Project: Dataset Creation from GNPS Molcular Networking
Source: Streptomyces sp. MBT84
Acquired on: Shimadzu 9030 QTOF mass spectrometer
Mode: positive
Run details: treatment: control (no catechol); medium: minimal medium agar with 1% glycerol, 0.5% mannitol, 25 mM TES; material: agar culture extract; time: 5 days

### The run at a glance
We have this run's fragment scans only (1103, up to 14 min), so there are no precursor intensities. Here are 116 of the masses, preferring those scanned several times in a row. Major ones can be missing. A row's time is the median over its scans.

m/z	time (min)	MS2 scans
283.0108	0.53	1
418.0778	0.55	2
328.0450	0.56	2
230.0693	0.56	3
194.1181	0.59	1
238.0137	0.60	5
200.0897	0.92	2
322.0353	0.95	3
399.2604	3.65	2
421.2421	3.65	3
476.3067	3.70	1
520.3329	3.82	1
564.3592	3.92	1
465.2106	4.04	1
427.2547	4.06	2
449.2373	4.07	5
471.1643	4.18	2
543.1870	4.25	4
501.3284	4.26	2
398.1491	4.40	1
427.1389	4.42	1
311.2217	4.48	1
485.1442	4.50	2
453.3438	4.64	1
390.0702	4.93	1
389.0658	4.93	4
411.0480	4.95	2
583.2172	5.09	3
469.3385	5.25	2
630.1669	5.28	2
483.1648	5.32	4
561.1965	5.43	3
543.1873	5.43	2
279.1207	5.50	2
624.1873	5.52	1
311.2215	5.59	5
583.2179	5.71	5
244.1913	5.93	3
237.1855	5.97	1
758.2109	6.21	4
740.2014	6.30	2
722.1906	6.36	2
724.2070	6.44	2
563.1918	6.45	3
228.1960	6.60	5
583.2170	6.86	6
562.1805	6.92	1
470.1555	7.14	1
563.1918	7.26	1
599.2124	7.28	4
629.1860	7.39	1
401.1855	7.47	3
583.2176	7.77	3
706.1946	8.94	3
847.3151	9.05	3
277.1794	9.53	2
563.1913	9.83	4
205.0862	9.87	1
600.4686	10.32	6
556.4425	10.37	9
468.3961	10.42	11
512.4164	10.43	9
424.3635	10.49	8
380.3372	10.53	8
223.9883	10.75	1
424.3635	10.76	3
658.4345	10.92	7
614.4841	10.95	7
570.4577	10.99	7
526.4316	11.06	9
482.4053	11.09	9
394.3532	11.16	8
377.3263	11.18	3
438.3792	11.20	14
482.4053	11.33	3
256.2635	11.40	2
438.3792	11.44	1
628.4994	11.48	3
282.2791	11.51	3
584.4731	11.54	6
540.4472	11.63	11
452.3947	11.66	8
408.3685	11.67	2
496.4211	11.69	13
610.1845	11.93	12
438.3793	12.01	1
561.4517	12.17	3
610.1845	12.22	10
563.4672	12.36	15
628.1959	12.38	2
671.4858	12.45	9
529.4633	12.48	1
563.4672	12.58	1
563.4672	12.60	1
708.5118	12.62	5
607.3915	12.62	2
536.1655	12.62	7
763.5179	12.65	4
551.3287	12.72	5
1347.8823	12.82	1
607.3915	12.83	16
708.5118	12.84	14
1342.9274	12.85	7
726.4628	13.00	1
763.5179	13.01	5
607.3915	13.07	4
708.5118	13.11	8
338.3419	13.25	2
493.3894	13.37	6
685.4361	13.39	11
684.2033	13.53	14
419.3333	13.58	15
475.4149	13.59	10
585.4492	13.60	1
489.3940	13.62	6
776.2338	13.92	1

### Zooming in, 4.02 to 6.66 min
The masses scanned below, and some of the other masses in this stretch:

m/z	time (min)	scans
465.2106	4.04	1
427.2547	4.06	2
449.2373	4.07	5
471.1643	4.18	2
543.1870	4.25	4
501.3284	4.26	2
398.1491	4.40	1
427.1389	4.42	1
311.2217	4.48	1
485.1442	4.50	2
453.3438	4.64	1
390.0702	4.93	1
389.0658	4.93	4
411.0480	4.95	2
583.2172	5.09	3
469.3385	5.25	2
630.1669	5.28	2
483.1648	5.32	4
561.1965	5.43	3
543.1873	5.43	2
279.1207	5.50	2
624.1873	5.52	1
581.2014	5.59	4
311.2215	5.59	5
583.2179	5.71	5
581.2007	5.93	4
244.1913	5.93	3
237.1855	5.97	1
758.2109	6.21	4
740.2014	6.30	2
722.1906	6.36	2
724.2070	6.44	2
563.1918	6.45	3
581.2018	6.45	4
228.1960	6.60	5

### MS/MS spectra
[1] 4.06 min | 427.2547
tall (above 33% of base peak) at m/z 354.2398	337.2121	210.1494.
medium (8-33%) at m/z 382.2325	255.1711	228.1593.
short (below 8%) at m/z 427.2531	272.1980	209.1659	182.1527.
Losses from the precursor: CH3NO to 382.2325. Tentative formulas, best first: C20H35N4O6+ 0.16. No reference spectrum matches.

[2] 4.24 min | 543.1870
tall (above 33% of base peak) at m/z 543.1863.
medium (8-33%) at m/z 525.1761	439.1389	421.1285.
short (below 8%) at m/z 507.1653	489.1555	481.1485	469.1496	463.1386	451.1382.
Best ion formula, uncertain: C28H31O11+. Estimated probability 0.84.
Peak formulas, by exact mass: 421.1285 C24H21O7+; 439.1389 C24H23O8+; 451.1382 C25H23O8+ loss of C3H8O3; 463.1386 C26H23O8+; 469.1496 C25H25O9+ loss of C3H6O2; 481.1485 C26H25O9+ loss of C2H6O2; 489.1555 C28H25O8+ loss of 3 H2O; 507.1653 C28H27O9+ loss of 2 H2O; 525.1761 C28H29O10+ loss of H2O; 543.1863 C28H31O11+ precursor

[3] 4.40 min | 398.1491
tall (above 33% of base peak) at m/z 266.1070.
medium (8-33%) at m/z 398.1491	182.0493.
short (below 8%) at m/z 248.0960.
Likely 2-Methylthioribosyl-trans-zeatin, CSc1nc(NCC=C(C)CO)c2ncn(C3OC(CO)C(O)C3O)c2n1 (C16H23N5O5S, [M+H]+). Estimated probability 0.71.
Structure candidates for C16H23N5O5S [M+H]+, most likely first: 2-Methylthioribosyl-trans-zeatin, CSc1nc(NCC=C(C)CO)c2ncn(C3OC(CO)C(O)C3O)c2n1 71%; something else 29%
Peak formulas, by exact mass: 182.0493 C6H8N5S+; 266.1070 C11H16N5OS+ from *n1cnc2c(NCC=C(C)CO)nc(SC)nc21; 398.1491 C16H24N5O5S+ precursor

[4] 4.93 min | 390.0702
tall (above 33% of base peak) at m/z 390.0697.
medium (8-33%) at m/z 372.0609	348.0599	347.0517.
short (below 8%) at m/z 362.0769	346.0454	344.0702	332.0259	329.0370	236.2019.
Best ion formula, uncertain: C22H13O7+. The selected precursor is its M+1 isotope peak.

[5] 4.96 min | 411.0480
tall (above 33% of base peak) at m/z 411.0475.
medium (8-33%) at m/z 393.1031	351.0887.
Composition C22H12NaO7+; not identified further. Another ion of the same compound would help confirm this.

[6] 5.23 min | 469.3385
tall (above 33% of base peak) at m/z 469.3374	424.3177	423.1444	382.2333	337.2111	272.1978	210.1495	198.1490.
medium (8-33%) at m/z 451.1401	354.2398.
Ion C24H45N4O5+, likely [M+H]+ of C24H44N4O5; structure open. Estimated probability 0.87. Class: Carboxylic acids and derivatives.
Peak formulas, by exact mass: 198.1490 C11H20NO2+; 210.1495 C12H20NO2+; 337.2111 C18H29N2O4+; 382.2333 C19H32N3O5+ loss of C5H13N; 424.3177 C23H42N3O4+ loss of CH3NO; 469.3374 C24H45N4O5+ precursor

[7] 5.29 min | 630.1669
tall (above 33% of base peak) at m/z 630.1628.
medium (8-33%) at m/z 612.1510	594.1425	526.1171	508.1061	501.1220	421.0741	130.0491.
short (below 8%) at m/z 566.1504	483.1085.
Losses from the precursor: CH2O2 + H2O to 566.1504, C5H7NO3 to 501.1220. Fragments with one fitting formula: 130.0491 C5H8NO3+. Formula: undetermined. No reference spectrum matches.

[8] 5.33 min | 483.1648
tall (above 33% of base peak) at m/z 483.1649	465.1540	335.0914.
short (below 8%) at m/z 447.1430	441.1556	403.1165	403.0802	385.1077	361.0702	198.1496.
Best ion formula, uncertain: C26H27O9+. Estimated probability 0.69.
Peak formulas, by exact mass: 335.0914 C20H15O5+; 385.1077 C24H17O5+; 403.1165 C24H19O6+; 441.1556 C24H25O8+ loss of C2H2O; 447.1430 C26H23O7+ loss of 2 H2O; 465.1540 C26H25O8+ loss of H2O; 483.1649 C26H27O9+ precursor

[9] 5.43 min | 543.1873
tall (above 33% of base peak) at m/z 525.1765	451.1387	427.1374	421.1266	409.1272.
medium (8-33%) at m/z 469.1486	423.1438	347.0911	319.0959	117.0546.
Best ion formula, uncertain: C28H31O11+. Estimated probability 0.81.
Peak formulas, by exact mass: 117.0546 C5H9O3+; 319.0959 C20H15O4+; 347.0911 C21H15O5+; 409.1272 C23H21O7+; 421.1266 C24H21O7+; 423.1438 C24H23O7+; 427.1374 C23H23O8+; 451.1387 C25H23O8+ loss of C3H8O3; 469.1486 C25H25O9+ loss of C3H6O2; 525.1765 C28H29O10+ loss of H2O

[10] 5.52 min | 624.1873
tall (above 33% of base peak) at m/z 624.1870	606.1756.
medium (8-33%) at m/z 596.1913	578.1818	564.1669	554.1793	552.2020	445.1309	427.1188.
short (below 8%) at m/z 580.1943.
Losses from the precursor: H2O to 606.1756, CO to 596.1913, CH2O2 to 578.1818, C2H4O2 to 564.1669. Tentative formulas, best first: C35H30NO10+ 0.88. Top candidate: [M+H]+ of C35H29NO10. Assuming C35H30NO10+: assigned product ions: 606.1756 C35H28NO9+, 596.1913 C34H30NO9+, 580.1943 C34H30NO8+, 578.1818 C34H28NO8+, 564.1669 C33H26NO8+, 554.1793 C32H28NO8+, 552.2020 C33H30NO7+, 427.1188 C26H19O6+. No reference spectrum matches.

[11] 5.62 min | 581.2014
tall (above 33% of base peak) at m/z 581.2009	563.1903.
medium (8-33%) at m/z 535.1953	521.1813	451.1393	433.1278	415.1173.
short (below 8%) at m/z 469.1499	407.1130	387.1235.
Composition C31H33O11+; not identified further. Another ion of the same compound would help confirm this. Estimated probability 0.91.
Peak formulas, by exact mass: 387.1235 C24H19O5+; 407.1130 C23H19O7+; 415.1173 C25H19O6+; 433.1278 C25H21O7+; 451.1393 C25H23O8+; 469.1499 C25H25O9+; 521.1813 C29H29O9+ loss of C2H4O2; 535.1953 C30H31O9+ loss of CH2O2; 563.1903 C31H31O10+ loss of H2O; 581.2009 C31H33O11+ precursor

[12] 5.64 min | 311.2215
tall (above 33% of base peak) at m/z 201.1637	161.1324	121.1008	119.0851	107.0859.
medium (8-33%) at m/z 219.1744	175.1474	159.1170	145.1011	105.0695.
Composition C18H31O4+; not identified further. Estimated probability 0.99.
Peak formulas, by exact mass: 105.0695 C8H9+; 107.0859 C8H11+; 119.0851 C9H11+; 121.1008 C9H13+; 145.1011 C11H13+; 159.1170 C12H15+; 161.1324 C12H17+; 175.1474 C13H19+; 201.1637 C15H21+; 219.1744 C15H23O+ loss of C3H8O3

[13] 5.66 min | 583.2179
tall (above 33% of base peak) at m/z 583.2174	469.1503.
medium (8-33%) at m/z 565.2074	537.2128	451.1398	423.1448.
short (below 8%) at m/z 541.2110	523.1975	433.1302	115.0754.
Ion C31H35O11+, likely [M+H]+ of C31H34O11; structure open. Estimated probability 0.93.
Peak formulas, by exact mass: 115.0754 C6H11O2+; 423.1448 C24H23O7+; 451.1398 C25H23O8+; 469.1503 C25H25O9+; 523.1975 C29H31O9+ loss of C2H4O2; 537.2128 C30H33O9+ loss of CH2O2; 565.2074 C31H33O10+ loss of H2O; 583.2174 C31H35O11+ precursor

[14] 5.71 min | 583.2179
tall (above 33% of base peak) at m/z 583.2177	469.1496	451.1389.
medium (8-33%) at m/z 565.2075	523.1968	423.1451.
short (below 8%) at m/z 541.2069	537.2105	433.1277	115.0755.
Ion C31H35O11+, likely [M+H]+ of C31H34O11; structure open. Estimated probability 0.93.
Peak formulas, by exact mass: 115.0755 C6H11O2+; 423.1451 C24H23O7+; 433.1277 C25H21O7+; 451.1389 C25H23O8+; 469.1496 C25H25O9+; 523.1968 C29H31O9+ loss of C2H4O2; 537.2105 C30H33O9+ loss of CH2O2; 541.2069 C29H33O10+ loss of C2H2O; 565.2075 C31H33O10+ loss of H2O; 583.2177 C31H35O11+ precursor

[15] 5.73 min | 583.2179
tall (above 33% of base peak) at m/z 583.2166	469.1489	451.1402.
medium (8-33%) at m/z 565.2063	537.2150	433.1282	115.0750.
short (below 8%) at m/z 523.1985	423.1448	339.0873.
Ion C31H35O11+, likely [M+H]+ of C31H34O11; structure open. Estimated probability 0.93.
Peak formulas, by exact mass: 115.0750 C6H11O2+; 339.0873 C19H15O6+; 423.1448 C24H23O7+; 433.1282 C25H21O7+; 451.1402 C25H23O8+; 469.1489 C25H25O9+; 565.2063 C31H33O10+ loss of H2O; 583.2166 C31H35O11+ precursor

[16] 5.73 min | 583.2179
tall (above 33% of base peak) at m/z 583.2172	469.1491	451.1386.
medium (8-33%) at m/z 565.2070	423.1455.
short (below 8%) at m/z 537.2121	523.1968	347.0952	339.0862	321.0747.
Ion C31H35O11+, likely [M+H]+ of C31H34O11; structure open. Estimated probability 0.93.
Peak formulas, by exact mass: 321.0747 C19H13O5+; 339.0862 C19H15O6+; 451.1386 C25H23O8+; 469.1491 C25H25O9+; 523.1968 C29H31O9+ loss of C2H4O2; 537.2121 C30H33O9+ loss of CH2O2; 565.2070 C31H33O10+ loss of H2O; 583.2172 C31H35O11+ precursor

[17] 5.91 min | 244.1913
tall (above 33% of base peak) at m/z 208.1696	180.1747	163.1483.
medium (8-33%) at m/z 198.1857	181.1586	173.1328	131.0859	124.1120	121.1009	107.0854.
Ion C13H26NO3+, likely [M+H]+ of C13H25NO3; structure open. Estimated probability 1.00. Class: Fatty Acyls.
Structure candidates for C13H25NO3 [M+H]+, most likely first: 13-amino-13-oxotridecanoic acid, NC(=O)CCCCCCCCCCCC(=O)O (in silico) 18%; 12-(methylamino)-12-oxododecanoic acid, CNC(=O)CCCCCCCCCCC(=O)O 3%; something else 79%
Peak formulas, by exact mass: 107.0854 C8H11+; 121.1009 C9H13+; 124.1120 C8H14N+; 131.0859 C10H11+; 163.1483 C12H19+; 173.1328 C13H17+; 180.1747 C12H22N+ loss of CH2O2 + H2O; 181.1586 C12H21O+ loss of CH5NO2; 198.1857 C12H24NO+ loss of CH2O2; 208.1696 C13H22NO+ loss of 2 H2O

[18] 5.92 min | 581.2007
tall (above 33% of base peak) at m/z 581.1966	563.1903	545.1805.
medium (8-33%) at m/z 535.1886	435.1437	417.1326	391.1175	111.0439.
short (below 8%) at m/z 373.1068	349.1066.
Best ion formula, uncertain: C31H33O11+. Estimated probability 0.61.
Peak formulas, by exact mass: 111.0439 C6H7O2+; 349.1066 C21H17O5+; 373.1068 C23H17O5+; 391.1175 C23H19O6+; 417.1326 C25H21O6+; 435.1437 C25H23O7+; 545.1805 C31H29O9+ loss of 2 H2O; 563.1903 C31H31O10+ loss of H2O; 581.1966 C31H33O11+ precursor

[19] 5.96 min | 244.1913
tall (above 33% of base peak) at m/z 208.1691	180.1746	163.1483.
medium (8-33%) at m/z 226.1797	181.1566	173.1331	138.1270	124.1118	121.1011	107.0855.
Ion C13H26NO3+, likely [M+H]+ of C13H25NO3; structure open. Estimated probability 1.00. Class: Fatty Acyls.
Structure candidates for C13H25NO3 [M+H]+, most likely first: 13-amino-13-oxotridecanoic acid, NC(=O)CCCCCCCCCCCC(=O)O (in silico) 18%; 12-(methylamino)-12-oxododecanoic acid, CNC(=O)CCCCCCCCCCC(=O)O 3%; something else 79%
Peak formulas, by exact mass: 107.0855 C8H11+; 121.1011 C9H13+; 124.1118 C8H14N+; 138.1270 C9H16N+; 163.1483 C12H19+; 173.1331 C13H17+; 180.1746 C12H22N+ loss of CH2O2 + H2O; 208.1691 C13H22NO+ loss of 2 H2O; 226.1797 C13H24NO2+ loss of H2O

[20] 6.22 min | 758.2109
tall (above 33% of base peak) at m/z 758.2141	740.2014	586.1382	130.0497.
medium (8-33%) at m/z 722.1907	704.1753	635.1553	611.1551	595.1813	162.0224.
Losses from the precursor: H2O to 740.2014, 2 H2O to 722.1907. Fragments with one fitting formula: 130.0497 C5H8NO3+. Formula: undetermined. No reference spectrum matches.

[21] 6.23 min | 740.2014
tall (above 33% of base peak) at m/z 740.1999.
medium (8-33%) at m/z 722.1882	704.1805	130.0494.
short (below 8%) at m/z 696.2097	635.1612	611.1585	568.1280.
Losses from the precursor: H2O to 722.1882, 2 H2O to 704.1805, CO2 to 696.2097, C5H7NO3 to 611.1585. Tentative formulas, best first: C30H39NNaO19+ 0.74. Top candidate: [M+Na]+ of C30H39NO19. Assuming C30H39NNaO19+: assigned ions: 722.1882 C30H37NNaO18+, 696.2097 C29H39NNaO17+, 635.1612 C29H31O16+, 130.0494 C5H8NO3+. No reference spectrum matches.

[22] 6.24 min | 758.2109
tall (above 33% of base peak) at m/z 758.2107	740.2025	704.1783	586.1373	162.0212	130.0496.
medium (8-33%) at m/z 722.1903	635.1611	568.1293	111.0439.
Losses from the precursor: 2 H2O to 722.1903, 3 H2O to 704.1783. Fragments with one fitting formula: 130.0496 C5H8NO3+, 111.0439 C6H7O2+. Formula: undetermined. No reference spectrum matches.

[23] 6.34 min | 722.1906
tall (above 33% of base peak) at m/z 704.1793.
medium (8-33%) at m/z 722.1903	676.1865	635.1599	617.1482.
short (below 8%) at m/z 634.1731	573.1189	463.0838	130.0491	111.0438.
Losses from the precursor: H2O to 704.1793, CH2O2 to 676.1865. Tentative formulas, best first: C30H37NNaO18+ 0.66. Top candidate: [M+Na]+ of C30H37NO18. Assuming C30H37NNaO18+: fragment formulas: 704.1793 C30H35NNaO17+, 676.1865 C29H35NNaO16+, 634.1731 C27H33NNaO15+, 573.1189 C25H26NaO14+, 463.0838 C19H20NaO12+, 130.0491 C5H8NO3+, 111.0438 C6H7O2+. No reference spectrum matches.

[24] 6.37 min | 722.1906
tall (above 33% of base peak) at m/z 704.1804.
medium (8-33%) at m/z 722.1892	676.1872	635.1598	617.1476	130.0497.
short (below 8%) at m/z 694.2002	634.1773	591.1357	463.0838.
Losses from the precursor: H2O to 704.1804. Tentative formulas, best first: C30H37NNaO18+ 0.90. Top candidate: [M+Na]+ of C30H37NO18. Assuming C30H37NNaO18+: fragments: 704.1804 C30H35NNaO17+, 676.1872 C29H35NNaO16+, 634.1773 C29H32NO15+, 591.1357 C27H27O15+, 463.0838 C19H20NaO12+, 130.0497 C5H8NO3+. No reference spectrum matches.

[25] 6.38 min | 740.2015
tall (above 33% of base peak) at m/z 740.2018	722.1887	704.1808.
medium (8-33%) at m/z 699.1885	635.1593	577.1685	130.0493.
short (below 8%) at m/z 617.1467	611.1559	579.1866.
Losses from the precursor: H2O to 722.1887, 2 H2O to 704.1808. Fragments with one fitting formula: 130.0493 C5H8NO3+. Formula: undetermined. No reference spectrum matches.

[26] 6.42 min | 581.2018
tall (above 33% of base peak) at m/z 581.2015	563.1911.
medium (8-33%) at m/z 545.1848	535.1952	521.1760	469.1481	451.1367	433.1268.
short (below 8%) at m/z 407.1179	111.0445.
Ion C31H33O11+, likely [M+H]+ of C31H32O11; structure open. A better scan would help confirm this. Estimated probability 0.72.
Peak formulas, by exact mass: 111.0445 C6H7O2+; 433.1268 C25H21O7+; 451.1367 C25H23O8+; 469.1481 C25H25O9+; 535.1952 C30H31O9+ loss of CH2O2; 563.1911 C31H31O10+ loss of H2O; 581.2015 C31H33O11+ precursor

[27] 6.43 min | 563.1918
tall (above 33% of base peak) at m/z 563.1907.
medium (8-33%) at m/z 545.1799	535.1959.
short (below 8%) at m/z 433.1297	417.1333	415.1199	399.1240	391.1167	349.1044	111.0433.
Best ion formula, uncertain: C31H31O10+. Estimated probability 0.62.
Structure candidates for C31H30O10 [M+H]+, most likely first: Moromycin B, CC1OC2OC3C(C)OC(c4ccc5c(c4O)C(=O)c4ccc6c(c4C5=O)C(=O)CC(C)(O)C6)CC3OC2CC1=O 27%; Grincamycin L, CC1OC(OC2CCC(c3ccc4c(c3O)C(=O)c3cc5c(c(O)c3C4=O)CC(C)(O)CC5=O)OC2C)C=CC1=O 21%; something else 52%
Peak formulas, by exact mass: 111.0433 C6H7O2+; 391.1167 C23H19O6+; 399.1240 C25H19O5+; 417.1333 C25H21O6+; 433.1297 C25H21O7+; 535.1959 C30H31O9+ loss of CO; 545.1799 C31H29O9+ loss of H2O; 563.1907 C31H31O10+ precursor

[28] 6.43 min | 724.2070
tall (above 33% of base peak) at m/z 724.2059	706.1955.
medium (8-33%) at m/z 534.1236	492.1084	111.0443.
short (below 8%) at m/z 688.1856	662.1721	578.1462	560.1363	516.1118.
Losses from the precursor: H2O to 706.1955. Fragments with one fitting formula: 111.0443 C6H7O2+. Formula: undetermined. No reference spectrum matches.

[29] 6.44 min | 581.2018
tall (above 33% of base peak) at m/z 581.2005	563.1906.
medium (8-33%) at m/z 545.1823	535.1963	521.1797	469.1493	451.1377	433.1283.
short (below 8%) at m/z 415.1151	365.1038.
Ion C31H33O11+, likely [M+H]+ of C31H32O11; structure open. A better scan would help confirm this. Estimated probability 0.72.
Peak formulas, by exact mass: 433.1283 C25H21O7+; 451.1377 C25H23O8+; 469.1493 C25H25O9+; 521.1797 C29H29O9+ loss of C2H4O2; 535.1963 C30H31O9+ loss of CH2O2; 545.1823 C31H29O9+ loss of 2 H2O; 563.1906 C31H31O10+ loss of H2O; 581.2005 C31H33O11+ precursor

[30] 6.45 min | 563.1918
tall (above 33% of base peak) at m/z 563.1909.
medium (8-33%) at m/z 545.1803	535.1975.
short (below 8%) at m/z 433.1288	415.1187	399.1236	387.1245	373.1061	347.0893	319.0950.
Composition C31H31O10+; not identified further. Estimated probability 0.97.
Structure candidates for C31H30O10 [M+H]+, most likely first: Moromycin B, CC1OC2OC3C(C)OC(c4ccc5c(c4O)C(=O)c4ccc6c(c4C5=O)C(=O)CC(C)(O)C6)CC3OC2CC1=O 16%; Grincamycin L, CC1OC(OC2CCC(c3ccc4c(c3O)C(=O)c3cc5c(c(O)c3C4=O)CC(C)(O)CC5=O)OC2C)C=CC1=O 11%; something else 73%
Peak formulas, by exact mass: 319.0950 C20H15O4+; 373.1061 C23H17O5+; 399.1236 C25H19O5+; 415.1187 C25H19O6+; 433.1288 C25H21O7+; 535.1975 C30H31O9+ loss of CO; 545.1803 C31H29O9+ loss of H2O; 563.1909 C31H31O10+ precursor

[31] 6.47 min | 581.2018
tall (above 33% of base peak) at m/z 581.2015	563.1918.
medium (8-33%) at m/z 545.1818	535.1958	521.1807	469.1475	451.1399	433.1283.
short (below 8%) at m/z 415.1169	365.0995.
Best ion formula, uncertain: C31H33O11+. A better scan would help confirm this. Estimated probability 0.77.
Peak formulas, by exact mass: 415.1169 C25H19O6+; 433.1283 C25H21O7+; 451.1399 C25H23O8+; 469.1475 C25H25O9+; 521.1807 C29H29O9+ loss of C2H4O2; 535.1958 C30H31O9+ loss of CH2O2; 545.1818 C31H29O9+ loss of 2 H2O; 563.1918 C31H31O10+ loss of H2O; 581.2015 C31H33O11+ precursor

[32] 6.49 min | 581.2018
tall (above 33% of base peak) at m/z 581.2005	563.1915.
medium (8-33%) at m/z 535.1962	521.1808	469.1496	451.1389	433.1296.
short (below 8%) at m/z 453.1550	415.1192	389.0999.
Ion C31H33O11+, likely [M+H]+ of C31H32O11; structure open. A better scan would help confirm this. Estimated probability 0.72.
Peak formulas, by exact mass: 433.1296 C25H21O7+; 451.1389 C25H23O8+; 453.1550 C25H25O8+; 469.1496 C25H25O9+; 521.1808 C29H29O9+ loss of C2H4O2; 535.1962 C30H31O9+ loss of CH2O2; 563.1915 C31H31O10+ loss of H2O; 581.2005 C31H33O11+ precursor

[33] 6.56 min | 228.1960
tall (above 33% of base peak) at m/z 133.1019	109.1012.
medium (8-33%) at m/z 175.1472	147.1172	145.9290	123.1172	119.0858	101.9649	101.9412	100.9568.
Composition C13H26NO2+; not identified further. Estimated probability 1.00.
Peak formulas, by exact mass: 109.1012 C8H13+; 119.0858 C9H11+; 123.1172 C9H15+; 133.1019 C10H13+; 147.1172 C11H15+; 175.1472 C13H19+ loss of 2 H2O + NH3

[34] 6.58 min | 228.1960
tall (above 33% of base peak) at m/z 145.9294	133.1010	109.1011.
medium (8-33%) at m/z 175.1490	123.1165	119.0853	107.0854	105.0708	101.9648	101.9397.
Composition C13H26NO2+; not identified further. Estimated probability 1.00.
Peak formulas, by exact mass: 107.0854 C8H11+; 109.1011 C8H13+; 119.0853 C9H11+; 123.1165 C9H15+; 133.1010 C10H13+

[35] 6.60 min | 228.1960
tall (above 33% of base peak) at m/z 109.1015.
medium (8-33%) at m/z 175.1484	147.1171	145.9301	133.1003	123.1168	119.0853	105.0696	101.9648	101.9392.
Composition C13H26NO2+; not identified further. Estimated probability 1.00.
Peak formulas, by exact mass: 105.0696 C8H9+; 109.1015 C8H13+; 119.0853 C9H11+; 123.1168 C9H15+; 133.1003 C10H13+; 147.1171 C11H15+; 175.1484 C13H19+ loss of 2 H2O + NH3

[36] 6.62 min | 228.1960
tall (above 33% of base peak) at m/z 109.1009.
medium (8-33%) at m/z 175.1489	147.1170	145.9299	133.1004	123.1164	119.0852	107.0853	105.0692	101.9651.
Composition C13H26NO2+; not identified further. Estimated probability 1.00.
Peak formulas, by exact mass: 105.0692 C8H9+; 107.0853 C8H11+; 109.1009 C8H13+; 119.0852 C9H11+; 123.1164 C9H15+; 133.1004 C10H13+; 147.1170 C11H15+; 175.1489 C13H19+ loss of 2 H2O + NH3

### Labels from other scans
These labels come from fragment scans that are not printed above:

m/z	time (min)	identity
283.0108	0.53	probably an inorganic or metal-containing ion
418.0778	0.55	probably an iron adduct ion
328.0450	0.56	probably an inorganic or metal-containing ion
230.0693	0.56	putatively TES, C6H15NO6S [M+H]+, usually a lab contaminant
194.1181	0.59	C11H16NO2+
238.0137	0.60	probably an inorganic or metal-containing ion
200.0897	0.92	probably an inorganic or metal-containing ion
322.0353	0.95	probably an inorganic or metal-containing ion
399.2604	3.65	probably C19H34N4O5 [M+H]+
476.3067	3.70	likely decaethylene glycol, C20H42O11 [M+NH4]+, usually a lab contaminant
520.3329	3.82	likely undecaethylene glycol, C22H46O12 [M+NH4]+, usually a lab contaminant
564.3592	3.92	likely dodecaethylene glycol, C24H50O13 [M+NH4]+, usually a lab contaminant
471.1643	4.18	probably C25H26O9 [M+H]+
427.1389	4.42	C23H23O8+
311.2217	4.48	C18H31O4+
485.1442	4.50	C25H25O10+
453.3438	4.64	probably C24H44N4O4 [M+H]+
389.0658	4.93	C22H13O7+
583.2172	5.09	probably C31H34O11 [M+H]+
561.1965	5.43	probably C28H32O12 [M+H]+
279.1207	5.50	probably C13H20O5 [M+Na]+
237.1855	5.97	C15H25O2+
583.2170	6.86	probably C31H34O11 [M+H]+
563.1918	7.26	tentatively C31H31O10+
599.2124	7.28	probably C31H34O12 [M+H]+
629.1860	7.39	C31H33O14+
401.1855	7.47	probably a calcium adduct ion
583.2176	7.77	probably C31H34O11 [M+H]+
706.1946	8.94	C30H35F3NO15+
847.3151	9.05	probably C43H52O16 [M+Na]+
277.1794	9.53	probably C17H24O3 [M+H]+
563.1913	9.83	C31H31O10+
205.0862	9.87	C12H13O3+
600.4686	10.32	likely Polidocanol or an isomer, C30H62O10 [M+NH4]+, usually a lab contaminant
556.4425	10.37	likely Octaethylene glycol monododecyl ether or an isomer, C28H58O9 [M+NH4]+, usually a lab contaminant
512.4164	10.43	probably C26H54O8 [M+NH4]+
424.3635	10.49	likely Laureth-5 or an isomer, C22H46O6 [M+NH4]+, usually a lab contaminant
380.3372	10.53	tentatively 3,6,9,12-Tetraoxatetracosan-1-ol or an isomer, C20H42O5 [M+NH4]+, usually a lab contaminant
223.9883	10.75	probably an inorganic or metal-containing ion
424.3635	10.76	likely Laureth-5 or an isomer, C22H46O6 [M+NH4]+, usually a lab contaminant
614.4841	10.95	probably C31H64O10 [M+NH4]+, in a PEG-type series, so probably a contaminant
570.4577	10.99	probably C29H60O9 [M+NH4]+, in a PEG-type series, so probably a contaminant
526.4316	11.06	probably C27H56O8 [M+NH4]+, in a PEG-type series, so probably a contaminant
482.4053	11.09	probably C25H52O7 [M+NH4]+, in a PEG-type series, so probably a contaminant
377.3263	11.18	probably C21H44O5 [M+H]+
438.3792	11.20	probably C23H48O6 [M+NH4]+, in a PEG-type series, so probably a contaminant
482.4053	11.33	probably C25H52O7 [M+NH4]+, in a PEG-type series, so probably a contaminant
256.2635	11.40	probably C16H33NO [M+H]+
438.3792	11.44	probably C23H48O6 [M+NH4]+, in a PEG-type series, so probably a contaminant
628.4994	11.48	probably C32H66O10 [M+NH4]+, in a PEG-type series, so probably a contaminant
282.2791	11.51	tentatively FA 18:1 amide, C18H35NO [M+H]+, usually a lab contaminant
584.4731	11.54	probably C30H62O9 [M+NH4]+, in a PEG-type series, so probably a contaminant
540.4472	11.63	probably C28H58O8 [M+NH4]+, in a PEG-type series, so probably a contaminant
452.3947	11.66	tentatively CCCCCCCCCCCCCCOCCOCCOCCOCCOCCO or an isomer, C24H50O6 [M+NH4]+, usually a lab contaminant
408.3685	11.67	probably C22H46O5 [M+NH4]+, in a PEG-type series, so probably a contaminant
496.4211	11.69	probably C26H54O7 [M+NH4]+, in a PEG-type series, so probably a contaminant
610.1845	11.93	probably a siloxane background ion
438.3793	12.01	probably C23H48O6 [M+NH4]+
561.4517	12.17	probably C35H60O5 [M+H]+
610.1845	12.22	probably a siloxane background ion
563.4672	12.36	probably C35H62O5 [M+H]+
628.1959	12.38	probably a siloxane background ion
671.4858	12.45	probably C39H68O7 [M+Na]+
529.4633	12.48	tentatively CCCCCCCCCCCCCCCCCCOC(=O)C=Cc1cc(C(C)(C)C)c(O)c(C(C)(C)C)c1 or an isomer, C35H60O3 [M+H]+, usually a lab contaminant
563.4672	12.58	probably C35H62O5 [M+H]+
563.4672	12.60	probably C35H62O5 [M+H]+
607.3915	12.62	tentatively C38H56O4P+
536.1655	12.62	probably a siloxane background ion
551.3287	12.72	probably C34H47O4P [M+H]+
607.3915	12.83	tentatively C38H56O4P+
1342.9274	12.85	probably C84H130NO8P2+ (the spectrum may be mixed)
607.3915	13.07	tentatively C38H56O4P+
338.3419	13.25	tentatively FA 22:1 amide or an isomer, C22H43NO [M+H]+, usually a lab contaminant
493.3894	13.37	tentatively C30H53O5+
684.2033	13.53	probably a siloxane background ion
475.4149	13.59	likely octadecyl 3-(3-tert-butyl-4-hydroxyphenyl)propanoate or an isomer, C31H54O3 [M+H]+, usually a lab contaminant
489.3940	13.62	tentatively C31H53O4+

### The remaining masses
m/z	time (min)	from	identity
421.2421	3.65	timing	probably [M+Na]+ of the molecule that gives 399.2604 (C19H34N4O5)
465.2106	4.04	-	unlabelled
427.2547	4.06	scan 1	unlabelled
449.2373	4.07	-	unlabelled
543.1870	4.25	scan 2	tentatively C28H31O11+
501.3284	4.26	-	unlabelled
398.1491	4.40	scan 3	likely 2-Methylthioribosyl-trans-zeatin, C16H23N5O5S [M+H]+
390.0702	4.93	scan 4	perhaps an isotope peak of C22H13O7+
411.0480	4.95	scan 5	probably C22H12NaO7+
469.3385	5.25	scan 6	probably C24H44N4O5 [M+H]+
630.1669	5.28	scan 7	unlabelled
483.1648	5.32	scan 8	tentatively C26H27O9+
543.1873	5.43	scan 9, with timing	probably [M+H-H2O]+ of the molecule that gives 561.1965 (C28H32O12)
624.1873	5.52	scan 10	unlabelled
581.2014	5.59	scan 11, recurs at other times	probably C31H33O11+ (perhaps background, or a peak's tail)
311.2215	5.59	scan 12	C18H31O4+
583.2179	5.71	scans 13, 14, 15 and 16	probably C31H34O11 [M+H]+
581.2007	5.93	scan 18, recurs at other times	tentatively C31H33O11+ (perhaps background, or a peak's tail)
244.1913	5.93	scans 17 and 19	probably C13H25NO3 [M+H]+
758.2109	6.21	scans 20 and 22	unlabelled
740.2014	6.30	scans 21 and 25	unlabelled
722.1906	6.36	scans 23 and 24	unlabelled
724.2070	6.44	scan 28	unlabelled
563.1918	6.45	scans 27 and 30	tentatively C31H31O10+
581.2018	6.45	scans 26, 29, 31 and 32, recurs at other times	probably C31H32O11 [M+H]+ (perhaps background, or a peak's tail)
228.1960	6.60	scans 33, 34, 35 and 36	C13H26NO2+
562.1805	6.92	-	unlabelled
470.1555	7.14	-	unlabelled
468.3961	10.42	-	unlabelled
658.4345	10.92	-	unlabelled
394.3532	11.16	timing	probably [M+NH4]+ of the molecule that gives 377.3263 (C21H44O5)
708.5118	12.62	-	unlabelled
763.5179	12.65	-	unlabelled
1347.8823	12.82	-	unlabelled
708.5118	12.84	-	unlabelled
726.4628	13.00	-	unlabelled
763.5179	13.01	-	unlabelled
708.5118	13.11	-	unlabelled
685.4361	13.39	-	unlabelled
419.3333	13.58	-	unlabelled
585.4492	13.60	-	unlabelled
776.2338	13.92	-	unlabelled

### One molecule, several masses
- At 3.65 min, 2 masses probably come from one molecule, C19H34N4O5: 399.2604 [M+H]+ and 421.2421 [M+Na]+.
- At 5.43 min, 2 masses probably come from one molecule, C28H32O12: 561.1965 [M+H]+ and 543.1873 [M+H-H2O]+.
- At 11.18 min, 2 masses probably come from one molecule, C21H44O5: 377.3263 [M+H]+ and 394.3532 [M+NH4]+.